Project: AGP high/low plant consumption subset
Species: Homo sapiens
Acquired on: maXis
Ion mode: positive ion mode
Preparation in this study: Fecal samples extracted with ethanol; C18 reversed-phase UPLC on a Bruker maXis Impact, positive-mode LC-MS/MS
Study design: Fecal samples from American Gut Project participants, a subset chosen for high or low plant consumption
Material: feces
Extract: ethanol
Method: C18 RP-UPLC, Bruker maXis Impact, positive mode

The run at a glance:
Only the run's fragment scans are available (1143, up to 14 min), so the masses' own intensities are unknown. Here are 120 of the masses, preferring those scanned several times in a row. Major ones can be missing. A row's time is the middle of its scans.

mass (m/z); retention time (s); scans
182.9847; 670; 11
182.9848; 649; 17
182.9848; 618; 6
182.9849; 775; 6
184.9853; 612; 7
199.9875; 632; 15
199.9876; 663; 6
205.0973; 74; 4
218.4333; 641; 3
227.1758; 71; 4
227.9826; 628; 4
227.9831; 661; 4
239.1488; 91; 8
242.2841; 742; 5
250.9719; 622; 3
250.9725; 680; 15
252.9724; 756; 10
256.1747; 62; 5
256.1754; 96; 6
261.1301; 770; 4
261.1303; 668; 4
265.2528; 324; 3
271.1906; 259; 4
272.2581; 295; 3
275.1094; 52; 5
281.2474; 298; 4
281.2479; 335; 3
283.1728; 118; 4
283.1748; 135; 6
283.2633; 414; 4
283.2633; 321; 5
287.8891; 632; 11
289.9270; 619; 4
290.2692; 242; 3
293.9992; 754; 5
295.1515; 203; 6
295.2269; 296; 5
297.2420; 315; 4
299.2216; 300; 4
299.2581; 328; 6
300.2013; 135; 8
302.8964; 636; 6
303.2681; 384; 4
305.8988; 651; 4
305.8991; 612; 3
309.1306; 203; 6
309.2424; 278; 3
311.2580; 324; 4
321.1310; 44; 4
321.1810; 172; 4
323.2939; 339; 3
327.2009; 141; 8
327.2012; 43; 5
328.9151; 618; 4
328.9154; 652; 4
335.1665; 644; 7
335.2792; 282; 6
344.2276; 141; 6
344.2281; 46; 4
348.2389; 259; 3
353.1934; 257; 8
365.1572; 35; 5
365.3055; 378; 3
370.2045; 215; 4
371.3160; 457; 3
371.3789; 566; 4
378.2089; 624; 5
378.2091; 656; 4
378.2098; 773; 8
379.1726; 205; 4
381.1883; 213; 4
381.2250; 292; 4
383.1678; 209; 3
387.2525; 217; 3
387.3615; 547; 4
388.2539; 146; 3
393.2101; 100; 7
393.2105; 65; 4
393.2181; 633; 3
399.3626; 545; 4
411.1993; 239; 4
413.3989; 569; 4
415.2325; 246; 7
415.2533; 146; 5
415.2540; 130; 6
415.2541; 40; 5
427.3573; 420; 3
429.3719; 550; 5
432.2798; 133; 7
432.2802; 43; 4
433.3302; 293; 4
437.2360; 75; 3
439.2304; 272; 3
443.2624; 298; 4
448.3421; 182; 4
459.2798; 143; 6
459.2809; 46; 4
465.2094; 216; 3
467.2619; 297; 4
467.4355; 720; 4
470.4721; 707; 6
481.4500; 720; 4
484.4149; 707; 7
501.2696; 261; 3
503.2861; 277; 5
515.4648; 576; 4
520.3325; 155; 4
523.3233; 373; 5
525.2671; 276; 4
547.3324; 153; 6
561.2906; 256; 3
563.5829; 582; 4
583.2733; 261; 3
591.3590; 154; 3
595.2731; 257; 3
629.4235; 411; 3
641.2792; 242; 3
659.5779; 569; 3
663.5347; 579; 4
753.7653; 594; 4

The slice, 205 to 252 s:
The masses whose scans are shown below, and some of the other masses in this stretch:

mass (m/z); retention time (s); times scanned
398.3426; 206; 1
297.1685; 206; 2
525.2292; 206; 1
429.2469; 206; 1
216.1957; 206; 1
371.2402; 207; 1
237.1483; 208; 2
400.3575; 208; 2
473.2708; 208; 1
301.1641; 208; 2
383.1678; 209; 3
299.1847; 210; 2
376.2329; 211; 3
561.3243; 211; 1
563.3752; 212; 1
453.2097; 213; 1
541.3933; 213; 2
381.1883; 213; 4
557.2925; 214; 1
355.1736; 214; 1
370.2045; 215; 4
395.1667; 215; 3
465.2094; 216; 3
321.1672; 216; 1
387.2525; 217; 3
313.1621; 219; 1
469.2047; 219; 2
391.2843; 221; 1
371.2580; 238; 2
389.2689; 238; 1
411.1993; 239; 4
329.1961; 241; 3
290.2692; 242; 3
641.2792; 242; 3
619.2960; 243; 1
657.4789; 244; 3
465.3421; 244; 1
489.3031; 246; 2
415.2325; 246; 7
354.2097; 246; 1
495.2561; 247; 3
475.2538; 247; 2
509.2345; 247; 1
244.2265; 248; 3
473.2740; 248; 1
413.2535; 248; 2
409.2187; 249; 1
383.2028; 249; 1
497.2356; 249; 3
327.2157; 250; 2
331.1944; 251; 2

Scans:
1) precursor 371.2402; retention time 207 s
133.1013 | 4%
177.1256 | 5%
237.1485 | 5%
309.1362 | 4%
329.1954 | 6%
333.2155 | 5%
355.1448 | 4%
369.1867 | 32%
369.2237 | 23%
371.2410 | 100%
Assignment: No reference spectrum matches. No formula scored well.

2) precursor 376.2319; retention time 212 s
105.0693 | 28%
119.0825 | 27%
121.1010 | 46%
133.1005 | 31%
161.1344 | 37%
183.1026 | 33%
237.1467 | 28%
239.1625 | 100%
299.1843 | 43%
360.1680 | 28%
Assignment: The ion is C18H34NO7+. A better scan would help confirm this. Some main peaks are unassigned, so the spectrum may be mixed.

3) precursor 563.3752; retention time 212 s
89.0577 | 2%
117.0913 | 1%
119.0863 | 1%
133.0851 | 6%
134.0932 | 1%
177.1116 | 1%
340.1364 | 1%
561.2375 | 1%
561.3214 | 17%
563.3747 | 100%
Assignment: Tentative composition C27H56NaO10+. This ion alone may not settle the call.

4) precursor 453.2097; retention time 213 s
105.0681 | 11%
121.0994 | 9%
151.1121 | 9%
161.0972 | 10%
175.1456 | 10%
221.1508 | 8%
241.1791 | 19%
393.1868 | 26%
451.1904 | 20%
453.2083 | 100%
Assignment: Tentative composition C21H34NaO9+.

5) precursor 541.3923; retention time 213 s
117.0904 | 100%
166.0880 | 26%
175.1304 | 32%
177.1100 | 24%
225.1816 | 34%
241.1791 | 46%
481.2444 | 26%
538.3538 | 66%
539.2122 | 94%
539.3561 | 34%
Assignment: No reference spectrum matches. No formula scored well. By mass alone: 117.0904 C6H13O2+.

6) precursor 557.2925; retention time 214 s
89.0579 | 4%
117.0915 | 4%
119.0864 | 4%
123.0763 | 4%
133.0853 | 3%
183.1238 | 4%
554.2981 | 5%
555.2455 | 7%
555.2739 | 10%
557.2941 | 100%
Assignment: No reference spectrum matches. No formula scored well. By mass alone: 133.0853 C6H13O3+.

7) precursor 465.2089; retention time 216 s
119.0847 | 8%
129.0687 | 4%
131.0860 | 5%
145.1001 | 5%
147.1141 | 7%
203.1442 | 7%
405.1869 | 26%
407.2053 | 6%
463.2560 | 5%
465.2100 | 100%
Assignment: The ion is C22H34NaO9+.
Annotated peaks: 119.0847 C9H11+; 129.0687 C10H9+; 145.1001 C11H13+; 405.1869 C20H30NaO7+ loss of C2H4O2; 407.2053 C22H31O7+; 465.2100 C22H34NaO9+ (precursor)

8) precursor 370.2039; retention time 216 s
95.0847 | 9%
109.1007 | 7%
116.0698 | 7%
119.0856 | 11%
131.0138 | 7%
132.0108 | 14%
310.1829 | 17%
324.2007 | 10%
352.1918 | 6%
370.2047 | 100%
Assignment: Tentative composition C19H32NO4S+.
Annotated peaks: 95.0847 C7H11+; 109.1007 C8H13+; 116.0698 C5H10NO2+; 119.0856 C9H11+; 132.0108 C4H6NO2S+; 310.1829 C17H28NO2S+ loss of C2H4O2; 352.1918 C19H30NO3S+ loss of H2O; 370.2047 C19H32NO4S+ (precursor)

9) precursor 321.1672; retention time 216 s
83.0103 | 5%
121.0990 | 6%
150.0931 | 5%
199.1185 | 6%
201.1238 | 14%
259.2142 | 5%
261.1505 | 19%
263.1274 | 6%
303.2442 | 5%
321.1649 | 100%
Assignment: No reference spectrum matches. No formula scored well.

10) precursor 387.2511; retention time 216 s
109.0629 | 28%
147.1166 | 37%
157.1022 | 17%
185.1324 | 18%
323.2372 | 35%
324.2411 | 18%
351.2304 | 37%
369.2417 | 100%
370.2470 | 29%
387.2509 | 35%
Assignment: Likely formula C24H34O4 ([M+H]+, ion C24H35O4+).
Annotated peaks: 147.1166 C11H15+; 185.1324 C14H17+; 351.2304 C24H31O2+ loss of 2 H2O; 369.2417 C24H33O3+ loss of H2O; 387.2509 C24H35O4+ (precursor)
Possible structures for C24H34O4 [M+H]+ (probability): 3,12-Dioxochol-4-en-24-oic Acid, CC(CCC(=O)O)C1CCC2C3CCC4=CC(=O)CCC4(C)C3CC(=O)C12C: 0.40; CC12CCC(=O)C=C1CCC1C2CCC2(C)C1C1CCC1C2(O)CCC(=O)O: 0.03; none of these: 0.57

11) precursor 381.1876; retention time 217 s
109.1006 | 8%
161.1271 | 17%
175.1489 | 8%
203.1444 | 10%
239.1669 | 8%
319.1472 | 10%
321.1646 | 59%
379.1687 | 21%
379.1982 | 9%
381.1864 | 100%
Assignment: The ion is C18H30NaO7+. A better scan would help confirm this.

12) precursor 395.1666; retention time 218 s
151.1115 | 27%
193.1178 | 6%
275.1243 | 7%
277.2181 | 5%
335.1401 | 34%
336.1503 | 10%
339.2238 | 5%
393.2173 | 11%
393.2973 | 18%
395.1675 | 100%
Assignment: Tentative composition C18H28NaO8+.

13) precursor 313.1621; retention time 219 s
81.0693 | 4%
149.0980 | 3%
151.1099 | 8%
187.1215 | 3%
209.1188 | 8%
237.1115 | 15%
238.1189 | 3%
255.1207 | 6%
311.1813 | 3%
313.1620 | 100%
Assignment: Tentative composition C14H26NaO6+. A better scan would help confirm this.

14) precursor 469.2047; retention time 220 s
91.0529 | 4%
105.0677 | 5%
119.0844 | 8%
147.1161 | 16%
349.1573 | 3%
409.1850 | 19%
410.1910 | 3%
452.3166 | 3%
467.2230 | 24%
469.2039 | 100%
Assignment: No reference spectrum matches. No formula scored well. By mass alone: 147.1161 C11H15+, 119.0844 C9H11+.

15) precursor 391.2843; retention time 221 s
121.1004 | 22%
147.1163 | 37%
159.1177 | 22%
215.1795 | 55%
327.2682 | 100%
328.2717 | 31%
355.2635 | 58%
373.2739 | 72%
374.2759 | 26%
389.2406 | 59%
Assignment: The ion is C24H39O4+. A better scan would help confirm this.

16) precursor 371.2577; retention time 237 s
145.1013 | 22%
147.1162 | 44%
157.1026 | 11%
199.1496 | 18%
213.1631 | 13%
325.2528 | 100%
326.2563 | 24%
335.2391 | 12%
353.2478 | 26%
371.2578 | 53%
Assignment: The ion is C24H35O3+. A better scan would help confirm this.

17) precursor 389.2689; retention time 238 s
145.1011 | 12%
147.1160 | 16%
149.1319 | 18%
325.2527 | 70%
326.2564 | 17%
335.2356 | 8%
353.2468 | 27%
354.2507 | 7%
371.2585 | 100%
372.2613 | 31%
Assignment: The ion is C24H37O4+. A better scan would help confirm this.

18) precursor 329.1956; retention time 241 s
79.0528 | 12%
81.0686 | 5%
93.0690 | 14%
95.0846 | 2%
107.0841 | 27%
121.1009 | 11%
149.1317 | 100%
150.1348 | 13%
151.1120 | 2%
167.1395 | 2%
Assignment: Likely formula C17H28O6 ([M+H]+, ion C17H29O6+).
Annotated peaks: 81.0686 C6H9+; 93.0690 C7H9+; 107.0841 C8H11+; 121.1009 C9H13+; 149.1317 C11H17+

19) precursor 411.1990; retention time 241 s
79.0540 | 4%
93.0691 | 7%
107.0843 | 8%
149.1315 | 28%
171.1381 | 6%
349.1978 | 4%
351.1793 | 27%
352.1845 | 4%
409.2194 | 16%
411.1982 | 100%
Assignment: Likely formula C19H32O8 ([M+Na]+, ion C19H32NaO8+).
Annotated peaks: 79.0540 C6H7+; 93.0691 C7H9+; 107.0843 C8H11+; 149.1315 C11H17+; 171.1381 C10H19O2+; 349.1978 C18H30NaO5+ loss of CH2O3; 351.1793 C19H27O6+; 411.1982 C19H32NaO8+ (precursor)

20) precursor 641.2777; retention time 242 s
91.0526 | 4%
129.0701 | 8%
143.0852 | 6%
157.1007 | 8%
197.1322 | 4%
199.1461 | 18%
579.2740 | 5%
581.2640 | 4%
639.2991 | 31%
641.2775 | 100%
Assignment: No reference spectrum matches. No formula scored well. By mass alone: 157.1007 C12H13+, 143.0852 C11H11+.

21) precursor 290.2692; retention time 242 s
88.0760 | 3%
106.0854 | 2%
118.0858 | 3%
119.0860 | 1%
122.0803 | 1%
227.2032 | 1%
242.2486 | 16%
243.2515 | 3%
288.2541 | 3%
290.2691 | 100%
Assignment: The ion is C16H36NO3+. A better scan would help confirm this.

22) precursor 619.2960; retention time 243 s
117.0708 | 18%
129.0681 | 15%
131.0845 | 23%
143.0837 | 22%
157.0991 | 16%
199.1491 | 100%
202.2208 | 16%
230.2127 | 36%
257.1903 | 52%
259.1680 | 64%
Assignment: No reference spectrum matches. No formula scored well. By mass alone: 131.0845 C10H11+.

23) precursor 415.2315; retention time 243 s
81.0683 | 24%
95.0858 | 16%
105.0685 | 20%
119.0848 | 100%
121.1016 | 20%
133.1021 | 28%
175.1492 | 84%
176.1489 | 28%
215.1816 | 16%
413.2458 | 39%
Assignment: The ion is C21H35O8+. A better scan would help confirm this.

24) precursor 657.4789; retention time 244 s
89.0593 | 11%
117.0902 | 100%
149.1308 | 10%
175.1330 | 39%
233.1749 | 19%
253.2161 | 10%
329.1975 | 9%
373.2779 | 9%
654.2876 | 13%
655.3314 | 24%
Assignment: Likely PPG (11), CC(O)COC(C)COC(C)COC(C)COC(C)COC(C)COC(C)COC(C)COC(C)COC(C)COC(C)CO (C33H68O12, [M+H]+). A better scan would help confirm this.
Annotated peaks: 89.0593 C4H9O2+ from *COC(C)CO; 117.0902 C6H13O2+; 175.1330 C9H19O3+
Possible structures for C33H68O12 [M+H]+ (probability): PPG (11), CC(O)COC(C)COC(C)COC(C)COC(C)COC(C)COC(C)COC(C)COC(C)COC(C)COC(C)CO: 0.77; none of these: 0.23

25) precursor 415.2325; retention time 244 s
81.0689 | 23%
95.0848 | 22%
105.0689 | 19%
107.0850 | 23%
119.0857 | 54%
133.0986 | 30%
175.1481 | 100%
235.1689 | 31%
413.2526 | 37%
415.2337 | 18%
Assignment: Likely formula C21H34O8 ([M+H]+, ion C21H35O8+).
Annotated peaks: 81.0689 C6H9+; 95.0848 C7H11+; 105.0689 C8H9+; 107.0850 C8H11+; 119.0857 C9H11+; 175.1481 C13H19+; 235.1689 C15H23O2+; 415.2337 C21H35O8+ (precursor)
Possible structures for C21H34O8 [M+H]+ (probability): CC(=O)OC(C)C=CC1=C(C)CC(OC2OC(CO)C(O)C(O)C2O)CC1(C)C (in silico): 0.11; none of these: 0.89

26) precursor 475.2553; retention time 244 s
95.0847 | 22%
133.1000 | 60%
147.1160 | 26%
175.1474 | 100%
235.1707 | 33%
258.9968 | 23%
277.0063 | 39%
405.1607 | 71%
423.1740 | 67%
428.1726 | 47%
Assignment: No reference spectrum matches. No formula scored well. By mass alone: 147.1160 C11H15+, 133.1000 C10H13+, 95.0847 C7H11+.

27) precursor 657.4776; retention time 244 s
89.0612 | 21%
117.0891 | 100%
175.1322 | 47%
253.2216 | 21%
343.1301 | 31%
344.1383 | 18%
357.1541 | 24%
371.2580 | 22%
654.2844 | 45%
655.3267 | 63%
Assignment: Tentative composition C33H69O12+. A better scan would help confirm this. Some main peaks are unassigned, so the spectrum may be mixed.

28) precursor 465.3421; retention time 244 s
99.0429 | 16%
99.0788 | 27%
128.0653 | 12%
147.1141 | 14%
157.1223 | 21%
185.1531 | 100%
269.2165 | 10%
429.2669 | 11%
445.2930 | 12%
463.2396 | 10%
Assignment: Tentative composition C24H49O8+.
Annotated peaks: 99.0429 C5H7O2+; 157.1223 C9H17O2+; 185.1531 C11H21O2+

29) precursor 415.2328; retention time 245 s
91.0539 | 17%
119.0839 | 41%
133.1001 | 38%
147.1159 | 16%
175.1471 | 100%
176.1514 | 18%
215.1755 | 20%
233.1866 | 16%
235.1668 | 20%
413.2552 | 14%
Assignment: Likely formula C21H34O8 ([M+H]+, ion C21H35O8+).
Annotated peaks: 91.0539 C7H7+; 133.1001 C10H13+; 147.1159 C11H15+; 175.1471 C13H19+

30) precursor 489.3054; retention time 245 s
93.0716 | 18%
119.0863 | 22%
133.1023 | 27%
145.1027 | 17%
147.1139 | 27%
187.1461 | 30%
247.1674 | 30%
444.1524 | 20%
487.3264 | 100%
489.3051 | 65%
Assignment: Tentative composition C25H45O9+. Some main peaks are unassigned, so the spectrum may be mixed.

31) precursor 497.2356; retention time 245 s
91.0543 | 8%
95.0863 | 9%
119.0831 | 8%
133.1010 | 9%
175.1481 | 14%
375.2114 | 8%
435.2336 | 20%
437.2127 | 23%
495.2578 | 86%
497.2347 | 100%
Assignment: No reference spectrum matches. No formula scored well. Precursor loses C2H4O2 to 437.2127. By mass alone: 133.1010 C10H13+, 91.0543 C7H7+.

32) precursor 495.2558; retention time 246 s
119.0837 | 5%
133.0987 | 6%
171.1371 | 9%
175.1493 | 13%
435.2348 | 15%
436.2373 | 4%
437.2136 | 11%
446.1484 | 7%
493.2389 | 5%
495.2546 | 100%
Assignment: Tentative composition C24H40NaO9+.
Annotated peaks: 171.1371 C10H19O2+; 495.2546 C24H40NaO9+ (precursor)

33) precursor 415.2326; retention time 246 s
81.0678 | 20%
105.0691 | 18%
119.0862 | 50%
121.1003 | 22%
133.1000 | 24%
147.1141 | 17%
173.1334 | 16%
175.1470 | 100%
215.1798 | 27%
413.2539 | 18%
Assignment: The ion is C21H35O8+. A better scan would help confirm this.

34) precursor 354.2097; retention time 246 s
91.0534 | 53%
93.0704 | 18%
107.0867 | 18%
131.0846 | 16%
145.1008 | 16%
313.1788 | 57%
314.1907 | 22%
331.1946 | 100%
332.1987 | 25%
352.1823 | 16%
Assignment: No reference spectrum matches. No formula scored well. By mass alone: 145.1008 C11H13+, 131.0846 C10H11+, 91.0534 C7H7+.

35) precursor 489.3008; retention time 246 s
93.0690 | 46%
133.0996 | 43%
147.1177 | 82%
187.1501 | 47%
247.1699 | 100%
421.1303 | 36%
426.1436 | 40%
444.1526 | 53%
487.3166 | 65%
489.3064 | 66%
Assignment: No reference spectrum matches. No formula scored well. By mass alone: 93.0690 C7H9+.

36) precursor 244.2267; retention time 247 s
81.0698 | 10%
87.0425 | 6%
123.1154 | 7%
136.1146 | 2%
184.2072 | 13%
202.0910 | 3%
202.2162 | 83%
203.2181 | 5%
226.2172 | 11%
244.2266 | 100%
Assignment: Likely formula C14H29NO2 ([M+H]+, ion C14H30NO2+). A better scan would help confirm this.
Annotated peaks: 81.0698 C6H9+; 123.1154 C9H15+; 202.2162 C12H28NO+ loss of C2H2O; 244.2266 C14H30NO2+ (precursor)

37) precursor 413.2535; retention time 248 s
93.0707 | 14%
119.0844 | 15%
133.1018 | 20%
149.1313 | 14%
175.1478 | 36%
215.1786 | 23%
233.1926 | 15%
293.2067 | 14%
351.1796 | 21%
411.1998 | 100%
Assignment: Tentative composition C22H37O7+. A better scan would help confirm this.

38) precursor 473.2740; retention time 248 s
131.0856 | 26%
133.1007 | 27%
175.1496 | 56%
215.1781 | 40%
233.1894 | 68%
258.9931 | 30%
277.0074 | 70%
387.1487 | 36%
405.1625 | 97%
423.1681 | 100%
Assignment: Tentative composition C24H41O9+. This ion alone may not settle the call. Some main peaks are unassigned, so the spectrum may be mixed.

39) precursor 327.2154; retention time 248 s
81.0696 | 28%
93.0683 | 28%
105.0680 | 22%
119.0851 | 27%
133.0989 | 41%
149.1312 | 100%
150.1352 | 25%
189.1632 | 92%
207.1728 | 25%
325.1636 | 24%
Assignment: Tentative composition C18H31O5+. A better scan would help confirm this.
Annotated peaks: 81.0696 C6H9+; 119.0851 C9H11+; 149.1312 C11H17+; 189.1632 C14H21+; 207.1728 C14H23O+
Possible structures for C18H30O5 [M+H]+ (probability): CC(=O)OCC12C(CO)CCCC1C(C)(C)CCC2OC(C)=O: 0.09; COC(=O)CCOC(C)C1CCC2C(OC(C)=O)CCCC12C: 0.04; CC(=CC(=O)O)C=C(C)CC(C)CCCCC(O)C(C=O)CO: 0.03; none of these: 0.84

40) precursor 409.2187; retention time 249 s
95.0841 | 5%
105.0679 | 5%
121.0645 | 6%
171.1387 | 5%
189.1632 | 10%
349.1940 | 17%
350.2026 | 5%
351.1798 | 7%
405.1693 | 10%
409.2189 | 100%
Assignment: Tentative composition C20H34NaO7+. A better scan would help confirm this.

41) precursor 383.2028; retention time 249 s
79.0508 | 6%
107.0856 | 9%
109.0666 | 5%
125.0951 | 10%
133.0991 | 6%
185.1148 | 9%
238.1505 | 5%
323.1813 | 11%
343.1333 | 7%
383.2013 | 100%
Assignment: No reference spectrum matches. No formula scored well. Precursor loses C2H4O2 to 323.1813. By mass alone: 125.0951 C8H13O+, 107.0856 C8H11+.

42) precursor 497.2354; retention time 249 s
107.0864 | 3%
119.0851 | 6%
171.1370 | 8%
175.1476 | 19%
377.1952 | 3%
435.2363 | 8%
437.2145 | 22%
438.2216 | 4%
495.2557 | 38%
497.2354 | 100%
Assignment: Tentative composition C23H38NaO10+.
Annotated peaks: 119.0851 C9H11+; 171.1370 C10H19O2+; 175.1476 C13H19+; 377.1952 C21H29O6+; 437.2145 C23H33O8+; 497.2354 C23H38NaO10+ (precursor)

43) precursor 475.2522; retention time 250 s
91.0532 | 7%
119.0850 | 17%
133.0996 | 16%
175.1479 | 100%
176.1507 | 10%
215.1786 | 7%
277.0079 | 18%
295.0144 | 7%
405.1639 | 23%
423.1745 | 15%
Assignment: Tentative composition C22H36N4NaO6+. This spectrum alone may not be enough to confirm it.
Annotated peaks: 91.0532 C7H7+; 119.0850 C9H11+; 133.0996 C10H13+; 175.1479 C13H19+; 215.1786 C16H23+

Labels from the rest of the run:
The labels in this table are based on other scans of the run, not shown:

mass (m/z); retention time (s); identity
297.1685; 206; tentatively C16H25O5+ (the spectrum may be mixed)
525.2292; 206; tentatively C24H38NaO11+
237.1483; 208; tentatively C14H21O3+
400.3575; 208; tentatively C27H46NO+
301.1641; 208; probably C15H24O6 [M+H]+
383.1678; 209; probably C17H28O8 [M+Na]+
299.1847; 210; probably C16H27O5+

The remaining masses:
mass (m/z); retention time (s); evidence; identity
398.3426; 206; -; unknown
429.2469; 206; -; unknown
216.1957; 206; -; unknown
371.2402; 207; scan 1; unknown
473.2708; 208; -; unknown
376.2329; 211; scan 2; probably C18H34NO7+ (the spectrum may be mixed)
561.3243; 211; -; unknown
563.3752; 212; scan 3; tentatively C27H56NaO10+
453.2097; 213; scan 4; tentatively C21H34NaO9+
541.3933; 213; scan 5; unknown
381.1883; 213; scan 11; probably C18H30NaO7+
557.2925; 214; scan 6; unknown
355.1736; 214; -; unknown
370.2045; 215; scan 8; tentatively C19H32NO4S+
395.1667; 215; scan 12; tentatively C18H28NaO8+
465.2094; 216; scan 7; C22H34NaO9+
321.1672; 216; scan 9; unknown
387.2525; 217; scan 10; probably C24H34O4 [M+H]+
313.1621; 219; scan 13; tentatively C14H26NaO6+
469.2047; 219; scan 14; unknown
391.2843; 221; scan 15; probably C24H39O4+
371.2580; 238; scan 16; probably C24H35O3+
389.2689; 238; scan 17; probably C24H37O4+
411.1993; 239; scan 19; probably C19H32O8 [M+Na]+
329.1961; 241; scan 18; probably C17H28O6 [M+H]+
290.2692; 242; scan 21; probably C16H36NO3+
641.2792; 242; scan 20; unknown
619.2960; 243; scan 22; unknown
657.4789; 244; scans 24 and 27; likely PPG (11), C33H68O12 [M+H]+, usually a lab contaminant
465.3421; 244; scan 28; tentatively C24H49O8+
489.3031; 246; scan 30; tentatively C25H45O9+ (the spectrum may be mixed)
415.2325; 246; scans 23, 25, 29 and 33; probably C21H34O8 [M+H]+
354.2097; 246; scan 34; unknown
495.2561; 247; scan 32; tentatively C24H40NaO9+
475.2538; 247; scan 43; tentatively C22H36N4NaO6+
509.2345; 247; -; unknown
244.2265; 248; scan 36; probably C14H29NO2 [M+H]+
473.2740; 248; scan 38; tentatively C24H41O9+ (the spectrum may be mixed)
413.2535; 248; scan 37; tentatively C22H37O7+
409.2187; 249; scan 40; tentatively C20H34NaO7+
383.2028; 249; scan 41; unknown
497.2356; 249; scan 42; tentatively C23H38NaO10+
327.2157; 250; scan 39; tentatively C18H31O5+
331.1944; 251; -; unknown